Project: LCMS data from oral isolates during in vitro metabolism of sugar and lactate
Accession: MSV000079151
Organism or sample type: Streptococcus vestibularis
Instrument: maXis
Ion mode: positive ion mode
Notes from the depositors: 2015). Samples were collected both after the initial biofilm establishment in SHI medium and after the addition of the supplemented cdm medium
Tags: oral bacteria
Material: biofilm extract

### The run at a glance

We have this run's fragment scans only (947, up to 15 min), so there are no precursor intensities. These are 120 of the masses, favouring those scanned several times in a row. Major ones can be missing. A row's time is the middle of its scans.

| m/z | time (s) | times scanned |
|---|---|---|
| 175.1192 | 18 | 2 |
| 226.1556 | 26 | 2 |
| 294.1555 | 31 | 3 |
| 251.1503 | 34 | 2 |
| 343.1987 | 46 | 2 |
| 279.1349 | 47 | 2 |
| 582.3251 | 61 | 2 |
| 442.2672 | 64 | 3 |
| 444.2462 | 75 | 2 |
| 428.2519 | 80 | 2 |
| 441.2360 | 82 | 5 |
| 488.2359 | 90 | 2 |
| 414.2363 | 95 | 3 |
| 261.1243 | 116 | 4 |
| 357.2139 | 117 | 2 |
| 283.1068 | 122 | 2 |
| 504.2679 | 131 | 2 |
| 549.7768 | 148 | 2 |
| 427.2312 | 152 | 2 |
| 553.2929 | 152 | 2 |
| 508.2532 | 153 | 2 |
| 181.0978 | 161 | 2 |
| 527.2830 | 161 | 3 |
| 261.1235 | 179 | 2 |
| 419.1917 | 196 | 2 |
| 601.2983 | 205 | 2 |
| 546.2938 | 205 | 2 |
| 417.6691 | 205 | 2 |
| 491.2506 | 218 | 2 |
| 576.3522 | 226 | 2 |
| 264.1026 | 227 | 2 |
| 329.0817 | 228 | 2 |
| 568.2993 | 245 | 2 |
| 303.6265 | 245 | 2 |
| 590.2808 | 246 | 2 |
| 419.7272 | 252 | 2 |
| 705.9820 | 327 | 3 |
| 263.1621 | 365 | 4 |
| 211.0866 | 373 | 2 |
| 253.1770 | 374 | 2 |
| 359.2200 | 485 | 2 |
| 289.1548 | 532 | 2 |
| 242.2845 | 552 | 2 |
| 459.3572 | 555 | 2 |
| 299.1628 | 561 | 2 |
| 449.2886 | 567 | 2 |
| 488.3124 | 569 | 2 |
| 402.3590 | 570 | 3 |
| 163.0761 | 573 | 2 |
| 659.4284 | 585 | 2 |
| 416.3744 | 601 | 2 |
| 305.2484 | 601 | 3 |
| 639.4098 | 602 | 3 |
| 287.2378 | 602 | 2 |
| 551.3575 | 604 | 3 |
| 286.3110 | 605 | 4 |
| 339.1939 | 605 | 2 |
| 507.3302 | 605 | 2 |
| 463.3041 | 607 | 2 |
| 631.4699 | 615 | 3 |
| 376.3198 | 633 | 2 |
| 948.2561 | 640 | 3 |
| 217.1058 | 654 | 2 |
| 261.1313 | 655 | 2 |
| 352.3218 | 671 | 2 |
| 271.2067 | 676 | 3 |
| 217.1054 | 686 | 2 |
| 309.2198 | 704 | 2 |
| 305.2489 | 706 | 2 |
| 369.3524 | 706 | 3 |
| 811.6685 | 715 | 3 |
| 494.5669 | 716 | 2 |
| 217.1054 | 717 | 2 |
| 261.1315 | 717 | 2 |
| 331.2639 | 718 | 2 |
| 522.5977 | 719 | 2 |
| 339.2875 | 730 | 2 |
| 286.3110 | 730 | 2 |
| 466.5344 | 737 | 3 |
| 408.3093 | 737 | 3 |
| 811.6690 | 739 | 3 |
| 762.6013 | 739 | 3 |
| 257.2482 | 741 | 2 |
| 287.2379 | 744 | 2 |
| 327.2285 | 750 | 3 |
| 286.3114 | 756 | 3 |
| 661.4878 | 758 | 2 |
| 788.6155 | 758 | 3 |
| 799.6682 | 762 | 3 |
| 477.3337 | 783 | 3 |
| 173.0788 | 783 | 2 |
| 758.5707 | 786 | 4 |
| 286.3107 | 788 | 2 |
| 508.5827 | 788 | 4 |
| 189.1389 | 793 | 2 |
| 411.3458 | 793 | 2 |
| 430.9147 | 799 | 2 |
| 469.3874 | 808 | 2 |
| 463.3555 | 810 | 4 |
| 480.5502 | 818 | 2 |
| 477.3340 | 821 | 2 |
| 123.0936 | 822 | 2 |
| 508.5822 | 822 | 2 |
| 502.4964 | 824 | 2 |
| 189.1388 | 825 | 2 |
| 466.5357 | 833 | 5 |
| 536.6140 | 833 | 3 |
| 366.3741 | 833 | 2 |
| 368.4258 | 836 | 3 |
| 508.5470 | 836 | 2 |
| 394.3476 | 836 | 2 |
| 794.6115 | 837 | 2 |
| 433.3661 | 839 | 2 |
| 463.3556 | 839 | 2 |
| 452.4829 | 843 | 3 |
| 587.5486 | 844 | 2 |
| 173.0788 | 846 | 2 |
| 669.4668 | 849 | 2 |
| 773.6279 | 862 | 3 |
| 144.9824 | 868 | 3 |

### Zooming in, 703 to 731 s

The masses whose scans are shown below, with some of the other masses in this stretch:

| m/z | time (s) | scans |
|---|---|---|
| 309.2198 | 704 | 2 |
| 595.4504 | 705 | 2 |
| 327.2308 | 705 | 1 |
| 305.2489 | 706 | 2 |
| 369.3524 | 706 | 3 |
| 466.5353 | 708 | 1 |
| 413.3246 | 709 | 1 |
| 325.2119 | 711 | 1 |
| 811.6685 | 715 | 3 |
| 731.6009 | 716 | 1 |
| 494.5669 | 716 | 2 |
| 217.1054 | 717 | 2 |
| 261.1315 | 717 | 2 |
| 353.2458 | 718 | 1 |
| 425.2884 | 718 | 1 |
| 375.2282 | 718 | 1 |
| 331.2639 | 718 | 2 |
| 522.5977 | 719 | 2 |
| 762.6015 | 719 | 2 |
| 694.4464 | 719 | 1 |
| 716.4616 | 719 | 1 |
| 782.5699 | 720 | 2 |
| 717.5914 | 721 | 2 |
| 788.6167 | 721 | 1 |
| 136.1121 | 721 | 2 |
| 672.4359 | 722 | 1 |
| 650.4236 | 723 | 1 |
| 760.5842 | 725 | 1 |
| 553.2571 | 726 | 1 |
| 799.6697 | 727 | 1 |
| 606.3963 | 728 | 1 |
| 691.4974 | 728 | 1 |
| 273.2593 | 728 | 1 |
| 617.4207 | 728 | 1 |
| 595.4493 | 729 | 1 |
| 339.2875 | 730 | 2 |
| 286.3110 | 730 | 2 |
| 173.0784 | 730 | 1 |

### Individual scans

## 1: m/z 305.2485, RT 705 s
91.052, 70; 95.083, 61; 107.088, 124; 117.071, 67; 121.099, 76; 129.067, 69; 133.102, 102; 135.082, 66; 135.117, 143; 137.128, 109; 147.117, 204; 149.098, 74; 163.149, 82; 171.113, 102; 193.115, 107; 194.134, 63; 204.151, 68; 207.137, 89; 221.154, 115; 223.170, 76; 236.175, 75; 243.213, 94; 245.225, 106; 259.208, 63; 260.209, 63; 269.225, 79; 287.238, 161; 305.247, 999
Ion formula C20H33O2+; adduct and structure open.
Peaks:
- 305.247 C20H33O2+ (precursor)
- 287.238 C20H31O+
- 269.225 C20H29+
- 245.225 C18H29+
- 243.213 C18H27+
- 223.170 C14H23O2+
- 221.154 C14H21O2+
- 207.137 C13H19O2+
- 163.149 C12H19+
- 147.117 C11H15+
- 135.117 C10H15+
- 135.082 C9H11O+
- 133.102 C10H13+
- 121.099 C9H13+
- 117.071 C9H9+

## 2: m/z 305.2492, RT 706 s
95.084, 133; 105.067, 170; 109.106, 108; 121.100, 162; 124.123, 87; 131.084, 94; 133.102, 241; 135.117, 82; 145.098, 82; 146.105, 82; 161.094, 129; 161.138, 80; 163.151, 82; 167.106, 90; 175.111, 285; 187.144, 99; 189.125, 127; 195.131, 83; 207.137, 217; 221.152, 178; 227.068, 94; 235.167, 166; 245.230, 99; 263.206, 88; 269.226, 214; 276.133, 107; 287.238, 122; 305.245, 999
Ion formula C20H33O2+; adduct and structure open.
Peaks:
- 305.245 C20H33O2+ (precursor)
- 287.238 C20H31O+
- 269.226 C20H29+
- 235.167 C15H23O2+
- 221.152 C14H21O2+
- 207.137 C13H19O2+
- 189.125 C13H17O+
- 175.111 C12H15O+
- 167.106 C10H15O2+
- 135.117 C10H15+
- 133.102 C10H13+
- 131.084 C10H11+
- 121.100 C9H13+
- 95.084 C7H11+

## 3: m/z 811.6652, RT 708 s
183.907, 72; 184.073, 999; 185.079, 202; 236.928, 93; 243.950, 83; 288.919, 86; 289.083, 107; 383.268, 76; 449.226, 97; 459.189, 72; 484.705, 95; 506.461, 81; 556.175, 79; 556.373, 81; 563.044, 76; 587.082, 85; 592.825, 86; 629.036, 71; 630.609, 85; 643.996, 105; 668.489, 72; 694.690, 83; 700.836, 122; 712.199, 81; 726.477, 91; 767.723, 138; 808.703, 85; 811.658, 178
Tentatively the lipid SM 42:3;O2 (C47H91N2O6P, [M+H]+).
Peaks:
- 811.658 C47H92N2O6P+ (precursor)
- 556.373 C30H55NO6P+

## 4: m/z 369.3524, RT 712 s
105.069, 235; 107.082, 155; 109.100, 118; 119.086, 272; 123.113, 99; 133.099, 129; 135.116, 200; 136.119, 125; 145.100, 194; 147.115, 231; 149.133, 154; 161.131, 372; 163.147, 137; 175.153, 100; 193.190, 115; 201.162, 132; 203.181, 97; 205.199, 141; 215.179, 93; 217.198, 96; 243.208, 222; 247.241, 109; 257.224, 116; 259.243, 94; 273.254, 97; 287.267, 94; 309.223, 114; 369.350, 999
Ion formula C27H45+; adduct and structure open. Likely class: Steroids and steroid derivatives.
Peaks:
- 369.350 C27H45+ (precursor)
- 273.254 C20H33+
- 259.243 C19H31+
- 257.224 C19H29+
- 247.241 C18H31+
- 243.208 C18H27+
- 215.179 C16H23+
- 203.181 C15H23+
- 201.162 C15H21+
- 163.147 C12H19+
- 161.131 C12H17+
- 149.133 C11H17+
- 147.115 C11H15+
- 145.100 C11H13+
- 135.116 C10H15+
- 119.086 C9H11+
- 109.100 C8H13+
- 105.069 C8H9+

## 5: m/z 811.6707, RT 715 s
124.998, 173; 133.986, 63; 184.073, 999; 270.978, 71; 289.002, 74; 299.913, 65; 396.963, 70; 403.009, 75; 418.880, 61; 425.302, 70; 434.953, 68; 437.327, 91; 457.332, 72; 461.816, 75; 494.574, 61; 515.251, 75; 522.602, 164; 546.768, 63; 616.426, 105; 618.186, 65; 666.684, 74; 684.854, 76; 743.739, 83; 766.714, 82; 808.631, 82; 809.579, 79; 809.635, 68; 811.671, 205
Fragments are those of a sphingomyelin. Mass fits SM 42:3;O2, C47H91N2O6P, as [M+H]+.
Peaks:
- 811.671 C47H92N2O6P+ (precursor)
- 522.602 C36H76N+

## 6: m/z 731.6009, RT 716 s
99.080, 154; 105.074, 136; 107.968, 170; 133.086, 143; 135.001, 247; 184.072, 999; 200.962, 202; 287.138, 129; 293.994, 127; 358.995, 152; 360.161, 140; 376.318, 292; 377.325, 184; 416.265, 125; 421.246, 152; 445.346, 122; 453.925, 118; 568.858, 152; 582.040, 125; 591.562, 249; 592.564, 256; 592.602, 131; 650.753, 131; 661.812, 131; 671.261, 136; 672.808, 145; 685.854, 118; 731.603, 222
Tentative composition C41H84N2O6P+. This scan alone may not settle the call.

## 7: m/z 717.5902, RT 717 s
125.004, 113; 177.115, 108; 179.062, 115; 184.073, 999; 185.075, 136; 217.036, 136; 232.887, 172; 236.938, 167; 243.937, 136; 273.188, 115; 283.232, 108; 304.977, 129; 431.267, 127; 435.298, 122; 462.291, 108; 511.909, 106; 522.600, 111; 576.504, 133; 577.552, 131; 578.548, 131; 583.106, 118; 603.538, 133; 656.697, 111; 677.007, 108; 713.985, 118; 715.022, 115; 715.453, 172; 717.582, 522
Lipid: SM 35:1;O2 (C40H81N2O6P, [M+H]+).
Peaks:
- 717.582 C40H82N2O6P+ (precursor)
- 578.548 C37H72NO3+
- 522.600 C36H76N+
- 435.298 C21H44N2O5P+
- 217.036 C7H10N2O4P+
- 184.073 C5H15NO4P+

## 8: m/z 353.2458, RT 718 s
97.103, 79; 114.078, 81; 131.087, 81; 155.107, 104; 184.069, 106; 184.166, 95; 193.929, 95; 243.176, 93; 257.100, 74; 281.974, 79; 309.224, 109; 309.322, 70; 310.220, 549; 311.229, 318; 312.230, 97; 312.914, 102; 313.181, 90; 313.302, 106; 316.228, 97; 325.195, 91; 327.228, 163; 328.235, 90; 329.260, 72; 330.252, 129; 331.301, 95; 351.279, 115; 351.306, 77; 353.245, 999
Tentative composition C22H34NaO2+. Another ion of the same compound would help confirm this.

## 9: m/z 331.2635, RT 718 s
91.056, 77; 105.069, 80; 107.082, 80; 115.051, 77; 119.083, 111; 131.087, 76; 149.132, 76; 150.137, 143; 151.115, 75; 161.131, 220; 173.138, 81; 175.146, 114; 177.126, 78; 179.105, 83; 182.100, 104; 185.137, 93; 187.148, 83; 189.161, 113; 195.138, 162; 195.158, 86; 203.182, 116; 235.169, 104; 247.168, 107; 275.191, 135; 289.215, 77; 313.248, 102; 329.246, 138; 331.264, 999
Tentative composition C22H35O2+.

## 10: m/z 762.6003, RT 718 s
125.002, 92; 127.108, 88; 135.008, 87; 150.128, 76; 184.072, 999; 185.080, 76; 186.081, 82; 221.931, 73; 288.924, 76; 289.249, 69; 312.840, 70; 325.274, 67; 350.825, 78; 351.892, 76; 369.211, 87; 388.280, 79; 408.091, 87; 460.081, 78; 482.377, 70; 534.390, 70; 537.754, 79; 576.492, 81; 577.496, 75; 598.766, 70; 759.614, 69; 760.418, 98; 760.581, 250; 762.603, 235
phosphatidylcholine; PC 34:0; C42H84NO8P; [M+H]+. Sum composition; the individual chains are not resolved.
Peaks:
- 762.603 C42H85NO8P+ (precursor)
- 534.390 C28H57NO6P+
- 325.274 C20H37O3+
- 289.249 C20H33O+
- 185.080 C9H13O4+
- 184.072 C5H15NO4P+
- 150.128 C10H16N+

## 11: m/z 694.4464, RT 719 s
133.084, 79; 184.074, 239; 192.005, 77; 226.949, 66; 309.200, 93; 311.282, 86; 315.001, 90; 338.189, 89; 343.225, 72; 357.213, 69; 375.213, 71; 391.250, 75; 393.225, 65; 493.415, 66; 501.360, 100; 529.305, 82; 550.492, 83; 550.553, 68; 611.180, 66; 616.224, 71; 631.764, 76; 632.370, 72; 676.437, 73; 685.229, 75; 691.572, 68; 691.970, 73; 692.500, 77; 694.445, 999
phosphatidylcholine; PC 30:6; C38H64NO8P; [M+H]+.
Peaks:
- 694.445 C38H65NO8P+ (precursor)
- 676.437 C38H63NO7P+
- 632.370 C35H55NO7P+
- 391.250 C23H35O5+
- 192.005 C5H7NO5P+

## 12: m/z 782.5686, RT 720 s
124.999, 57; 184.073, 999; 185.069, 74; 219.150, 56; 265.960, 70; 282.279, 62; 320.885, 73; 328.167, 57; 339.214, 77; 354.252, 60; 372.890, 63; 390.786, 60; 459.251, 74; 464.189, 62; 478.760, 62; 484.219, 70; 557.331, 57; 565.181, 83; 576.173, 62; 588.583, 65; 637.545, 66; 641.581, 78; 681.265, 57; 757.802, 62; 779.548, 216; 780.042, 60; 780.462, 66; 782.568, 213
Likely the lipid PC 36:4 (C44H80NO8P, [M+H]+).
Peaks:
- 782.568 C44H81NO8P+ (precursor)
- 459.251 C23H40O7P+
- 339.214 C19H31O5+
- 282.279 C18H36NO+
- 124.999 C2H6O4P+

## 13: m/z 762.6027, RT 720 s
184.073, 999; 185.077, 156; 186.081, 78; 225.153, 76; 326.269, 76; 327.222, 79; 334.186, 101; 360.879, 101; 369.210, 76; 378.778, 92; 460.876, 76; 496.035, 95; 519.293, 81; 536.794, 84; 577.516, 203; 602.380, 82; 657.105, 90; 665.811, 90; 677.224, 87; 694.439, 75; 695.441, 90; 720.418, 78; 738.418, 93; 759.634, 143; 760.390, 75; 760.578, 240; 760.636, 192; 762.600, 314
[M+H]+ of PC 34:0, C42H84NO8P (rule-based lipid annotation).
Peaks:
- 762.600 C42H85NO8P+ (precursor)
- 577.516 C37H69O4+
- 326.269 C19H36NO3+
- 184.073 C5H15NO4P+

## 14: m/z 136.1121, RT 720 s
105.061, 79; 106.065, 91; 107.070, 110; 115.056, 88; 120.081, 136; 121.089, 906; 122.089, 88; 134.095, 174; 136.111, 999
Ion formula C9H14N+; adduct and structure open.
Peaks:
- 136.111 C9H14N+ (precursor)
- 120.081 C8H10N+
- 106.065 C7H8N+

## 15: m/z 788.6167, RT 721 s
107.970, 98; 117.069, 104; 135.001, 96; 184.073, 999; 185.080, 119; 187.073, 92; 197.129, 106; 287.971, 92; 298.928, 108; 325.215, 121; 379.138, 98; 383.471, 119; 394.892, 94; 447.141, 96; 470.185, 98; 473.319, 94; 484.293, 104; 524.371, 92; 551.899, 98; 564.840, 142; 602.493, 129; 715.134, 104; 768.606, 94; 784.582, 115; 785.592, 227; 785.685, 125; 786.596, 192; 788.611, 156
Lipid: PC 36:1 (C44H86NO8P, [M+H]+).
Peaks:
- 788.611 C44H87NO8P+ (precursor)
- 524.371 C26H55NO7P+
- 473.319 C22H50O8P+
- 197.129 C8H22O3P+
- 185.080 C9H13O4+
- 184.073 C5H15NO4P+
- 117.069 C9H9+

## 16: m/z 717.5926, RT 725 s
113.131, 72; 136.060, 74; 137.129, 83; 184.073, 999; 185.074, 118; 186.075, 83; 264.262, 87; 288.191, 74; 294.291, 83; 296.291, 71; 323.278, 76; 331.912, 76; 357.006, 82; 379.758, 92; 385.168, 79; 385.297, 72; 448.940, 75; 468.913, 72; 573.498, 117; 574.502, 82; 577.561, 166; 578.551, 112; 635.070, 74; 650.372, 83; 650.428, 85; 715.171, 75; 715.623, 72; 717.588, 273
[M+H]+ of SM 35:1;O2, C40H81N2O6P (rule-based lipid annotation).
Peaks:
- 717.588 C40H82N2O6P+ (precursor)
- 578.551 C37H72NO3+
- 573.498 C34H70O4P+
- 296.291 C19H38NO+
- 184.073 C5H15NO4P+
- 113.131 C8H17+

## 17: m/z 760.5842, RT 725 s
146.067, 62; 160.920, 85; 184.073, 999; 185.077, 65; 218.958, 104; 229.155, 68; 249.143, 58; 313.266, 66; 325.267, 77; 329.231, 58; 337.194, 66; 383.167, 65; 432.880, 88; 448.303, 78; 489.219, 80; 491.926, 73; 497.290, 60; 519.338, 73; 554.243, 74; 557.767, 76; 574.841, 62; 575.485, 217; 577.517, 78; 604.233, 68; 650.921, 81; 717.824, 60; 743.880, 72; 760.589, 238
Level 3: PC 34:1 | C42H82NO8P | [M+H]+. Sum composition; the individual chains are not resolved.
Peaks:
- 760.589 C42H83NO8P+ (precursor)
- 577.517 C37H69O4+
- 519.338 C27H52O7P+
- 329.231 C18H33O5+
- 184.073 C5H15NO4P+

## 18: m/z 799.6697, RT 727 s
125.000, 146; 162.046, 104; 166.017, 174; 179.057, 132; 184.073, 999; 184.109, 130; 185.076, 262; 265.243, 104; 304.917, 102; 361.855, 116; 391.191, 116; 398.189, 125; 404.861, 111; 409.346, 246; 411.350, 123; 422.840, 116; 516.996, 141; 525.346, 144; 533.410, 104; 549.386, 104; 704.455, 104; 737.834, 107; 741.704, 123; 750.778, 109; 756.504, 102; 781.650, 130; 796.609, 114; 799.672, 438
SM 41:2;O2, C46H91N2O6P, [M+H]+; sphingomyelin by its class-specific fragments.
Peaks:
- 799.672 C46H92N2O6P+ (precursor)
- 781.650 C46H90N2O5P+
- 533.410 C28H58N2O5P+
- 184.109 C6H19NO3P+
- 184.073 C5H15NO4P+
- 179.057 C5H12N2O3P+
- 125.000 C2H6O4P+

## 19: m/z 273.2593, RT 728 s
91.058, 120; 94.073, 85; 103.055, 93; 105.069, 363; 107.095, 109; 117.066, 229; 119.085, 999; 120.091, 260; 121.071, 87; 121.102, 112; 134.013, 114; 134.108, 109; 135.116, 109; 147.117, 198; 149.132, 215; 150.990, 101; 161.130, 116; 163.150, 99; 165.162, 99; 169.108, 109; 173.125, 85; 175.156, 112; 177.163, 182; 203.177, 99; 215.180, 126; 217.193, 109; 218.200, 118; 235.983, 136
Tentative composition C20H33+.
Peaks:
- 217.193 C16H25+
- 215.180 C16H23+
- 203.177 C15H23+
- 177.163 C13H21+
- 165.162 C12H21+
- 163.150 C12H19+
- 149.132 C11H17+
- 147.117 C11H15+
- 135.116 C10H15+
- 121.102 C9H13+
- 119.085 C9H11+
- 105.069 C8H9+
- 103.055 C8H7+

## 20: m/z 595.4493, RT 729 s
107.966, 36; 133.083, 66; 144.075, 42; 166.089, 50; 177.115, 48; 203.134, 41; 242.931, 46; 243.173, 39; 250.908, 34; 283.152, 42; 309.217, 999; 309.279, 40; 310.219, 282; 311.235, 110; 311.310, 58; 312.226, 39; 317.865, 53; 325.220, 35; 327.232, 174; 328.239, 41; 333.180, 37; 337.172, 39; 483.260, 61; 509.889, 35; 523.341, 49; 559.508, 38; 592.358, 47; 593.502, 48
Tentative composition C37H59N2O4+.
Peaks:
- 327.232 C22H31O2+
- 309.279 C20H37O2+

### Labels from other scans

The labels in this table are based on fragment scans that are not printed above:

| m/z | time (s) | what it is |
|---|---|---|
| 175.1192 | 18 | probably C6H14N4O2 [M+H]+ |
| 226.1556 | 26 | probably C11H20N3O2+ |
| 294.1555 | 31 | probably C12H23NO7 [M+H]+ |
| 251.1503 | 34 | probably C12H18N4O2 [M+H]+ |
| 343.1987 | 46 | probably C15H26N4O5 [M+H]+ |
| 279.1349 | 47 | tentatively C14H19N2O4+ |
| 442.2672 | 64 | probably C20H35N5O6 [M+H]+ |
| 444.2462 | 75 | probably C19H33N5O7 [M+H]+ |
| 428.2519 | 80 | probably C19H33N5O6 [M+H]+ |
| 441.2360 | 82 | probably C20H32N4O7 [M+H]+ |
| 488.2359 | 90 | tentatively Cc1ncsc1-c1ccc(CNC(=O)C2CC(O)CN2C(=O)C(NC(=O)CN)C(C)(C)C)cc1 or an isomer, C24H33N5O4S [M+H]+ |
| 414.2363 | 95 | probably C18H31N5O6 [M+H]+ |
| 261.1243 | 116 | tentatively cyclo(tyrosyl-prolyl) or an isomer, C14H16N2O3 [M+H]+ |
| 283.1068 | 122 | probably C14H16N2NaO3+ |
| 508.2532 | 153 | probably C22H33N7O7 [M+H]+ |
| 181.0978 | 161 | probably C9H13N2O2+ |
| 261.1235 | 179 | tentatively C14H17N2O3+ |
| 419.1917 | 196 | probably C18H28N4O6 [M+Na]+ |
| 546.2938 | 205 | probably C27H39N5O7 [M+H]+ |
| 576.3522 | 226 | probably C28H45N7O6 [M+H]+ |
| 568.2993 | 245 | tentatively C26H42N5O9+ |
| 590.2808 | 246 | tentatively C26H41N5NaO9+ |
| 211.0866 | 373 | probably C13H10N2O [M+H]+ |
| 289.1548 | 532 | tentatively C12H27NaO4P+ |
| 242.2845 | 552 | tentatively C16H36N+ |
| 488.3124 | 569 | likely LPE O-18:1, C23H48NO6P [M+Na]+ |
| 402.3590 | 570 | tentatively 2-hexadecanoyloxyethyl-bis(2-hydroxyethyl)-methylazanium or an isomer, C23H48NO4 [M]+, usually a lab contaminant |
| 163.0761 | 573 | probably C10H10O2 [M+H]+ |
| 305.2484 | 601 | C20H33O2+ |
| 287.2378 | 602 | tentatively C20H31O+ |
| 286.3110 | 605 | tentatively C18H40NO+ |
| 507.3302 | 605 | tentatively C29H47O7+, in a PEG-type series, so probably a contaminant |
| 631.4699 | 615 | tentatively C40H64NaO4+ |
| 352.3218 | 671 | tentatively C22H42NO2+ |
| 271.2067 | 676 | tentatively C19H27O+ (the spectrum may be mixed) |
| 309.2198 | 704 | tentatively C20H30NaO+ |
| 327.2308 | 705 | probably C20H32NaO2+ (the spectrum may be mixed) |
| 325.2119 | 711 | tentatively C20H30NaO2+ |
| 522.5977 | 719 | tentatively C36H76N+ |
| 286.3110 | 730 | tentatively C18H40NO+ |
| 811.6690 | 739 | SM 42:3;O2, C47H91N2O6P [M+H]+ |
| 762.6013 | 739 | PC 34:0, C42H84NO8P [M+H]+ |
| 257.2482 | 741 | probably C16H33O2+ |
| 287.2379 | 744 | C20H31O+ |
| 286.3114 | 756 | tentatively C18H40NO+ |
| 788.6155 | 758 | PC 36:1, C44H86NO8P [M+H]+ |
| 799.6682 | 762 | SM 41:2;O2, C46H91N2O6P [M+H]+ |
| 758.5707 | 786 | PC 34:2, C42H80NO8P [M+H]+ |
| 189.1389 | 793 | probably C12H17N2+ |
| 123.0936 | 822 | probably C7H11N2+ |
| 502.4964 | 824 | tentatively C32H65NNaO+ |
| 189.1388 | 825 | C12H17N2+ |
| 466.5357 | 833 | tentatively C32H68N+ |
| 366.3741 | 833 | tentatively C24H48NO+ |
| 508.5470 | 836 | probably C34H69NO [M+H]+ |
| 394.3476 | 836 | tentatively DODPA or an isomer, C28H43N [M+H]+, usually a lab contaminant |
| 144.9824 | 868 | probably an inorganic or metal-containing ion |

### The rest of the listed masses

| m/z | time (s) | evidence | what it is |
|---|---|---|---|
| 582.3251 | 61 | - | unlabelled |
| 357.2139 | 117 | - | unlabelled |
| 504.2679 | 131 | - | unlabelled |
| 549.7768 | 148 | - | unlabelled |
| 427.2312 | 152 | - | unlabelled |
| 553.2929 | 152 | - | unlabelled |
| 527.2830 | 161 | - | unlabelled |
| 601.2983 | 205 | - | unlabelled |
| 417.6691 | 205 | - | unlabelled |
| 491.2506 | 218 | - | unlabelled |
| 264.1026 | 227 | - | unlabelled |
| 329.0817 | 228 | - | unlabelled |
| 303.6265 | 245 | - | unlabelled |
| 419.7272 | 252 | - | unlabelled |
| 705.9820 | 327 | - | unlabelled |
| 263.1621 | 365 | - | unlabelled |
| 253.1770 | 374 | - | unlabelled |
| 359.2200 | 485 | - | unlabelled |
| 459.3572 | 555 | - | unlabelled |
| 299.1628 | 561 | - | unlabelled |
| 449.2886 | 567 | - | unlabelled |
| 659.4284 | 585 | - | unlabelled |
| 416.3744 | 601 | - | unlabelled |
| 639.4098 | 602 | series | likely a PEG-type polymer or detergent, in a series with steps of C2H4O |
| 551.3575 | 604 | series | likely a PEG-type polymer or detergent, in a series with steps of C2H4O |
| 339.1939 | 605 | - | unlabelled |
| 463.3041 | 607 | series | likely a PEG-type polymer or detergent, in a series with steps of C2H4O |
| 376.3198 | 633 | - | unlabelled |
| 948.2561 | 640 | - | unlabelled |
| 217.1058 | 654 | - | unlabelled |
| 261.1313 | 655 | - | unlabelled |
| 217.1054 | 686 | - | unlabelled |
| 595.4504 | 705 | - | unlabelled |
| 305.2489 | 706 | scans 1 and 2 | C20H33O2+ |
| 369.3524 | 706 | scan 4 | C27H45+ |
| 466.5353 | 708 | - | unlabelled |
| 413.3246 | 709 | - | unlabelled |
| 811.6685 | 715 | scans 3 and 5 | SM 42:3;O2, C47H91N2O6P [M+H]+ |
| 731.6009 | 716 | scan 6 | tentatively C41H84N2O6P+ |
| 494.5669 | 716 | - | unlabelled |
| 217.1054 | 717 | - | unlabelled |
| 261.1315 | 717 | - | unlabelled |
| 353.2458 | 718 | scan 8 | tentatively C22H34NaO2+ |
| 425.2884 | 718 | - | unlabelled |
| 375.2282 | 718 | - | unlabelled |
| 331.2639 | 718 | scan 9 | tentatively C22H35O2+ |
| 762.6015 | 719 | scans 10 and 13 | PC 34:0, C42H84NO8P [M+H]+ |
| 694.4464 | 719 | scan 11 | PC 30:6, C38H64NO8P [M+H]+ |
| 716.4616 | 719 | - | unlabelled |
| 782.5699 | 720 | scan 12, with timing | likely PC 36:4, C44H80NO8P [M+H]+, though it may just be [M+Na]+ of the molecule that gives 760.5842 (PC 34:1) |
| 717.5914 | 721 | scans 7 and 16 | SM 35:1;O2, C40H81N2O6P [M+H]+ |
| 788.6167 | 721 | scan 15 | PC 36:1, C44H86NO8P [M+H]+ |
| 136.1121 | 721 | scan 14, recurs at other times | C9H14N+ (perhaps background, or a peak's tail) |
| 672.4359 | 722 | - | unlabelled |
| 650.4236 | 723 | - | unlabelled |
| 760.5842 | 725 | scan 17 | PC 34:1, C42H82NO8P [M+H]+ |
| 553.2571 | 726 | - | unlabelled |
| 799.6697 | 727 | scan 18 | SM 41:2;O2, C46H91N2O6P [M+H]+ |
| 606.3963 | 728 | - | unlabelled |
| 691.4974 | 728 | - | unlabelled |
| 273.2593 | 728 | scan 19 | tentatively C20H33+ |
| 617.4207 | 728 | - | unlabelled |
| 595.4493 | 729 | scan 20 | tentatively C37H59N2O4+ |
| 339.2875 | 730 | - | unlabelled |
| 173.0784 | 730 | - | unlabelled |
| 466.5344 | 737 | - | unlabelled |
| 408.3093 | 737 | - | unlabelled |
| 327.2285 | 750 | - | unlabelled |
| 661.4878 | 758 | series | likely a PEG-type polymer or detergent, in a series with steps of C2H4O |
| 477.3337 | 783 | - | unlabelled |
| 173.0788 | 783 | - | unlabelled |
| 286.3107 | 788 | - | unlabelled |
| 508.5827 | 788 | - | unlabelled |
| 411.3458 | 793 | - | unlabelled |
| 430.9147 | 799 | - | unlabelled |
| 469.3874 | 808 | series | likely a PEG-type polymer or detergent, in a series with steps of C2H4O |
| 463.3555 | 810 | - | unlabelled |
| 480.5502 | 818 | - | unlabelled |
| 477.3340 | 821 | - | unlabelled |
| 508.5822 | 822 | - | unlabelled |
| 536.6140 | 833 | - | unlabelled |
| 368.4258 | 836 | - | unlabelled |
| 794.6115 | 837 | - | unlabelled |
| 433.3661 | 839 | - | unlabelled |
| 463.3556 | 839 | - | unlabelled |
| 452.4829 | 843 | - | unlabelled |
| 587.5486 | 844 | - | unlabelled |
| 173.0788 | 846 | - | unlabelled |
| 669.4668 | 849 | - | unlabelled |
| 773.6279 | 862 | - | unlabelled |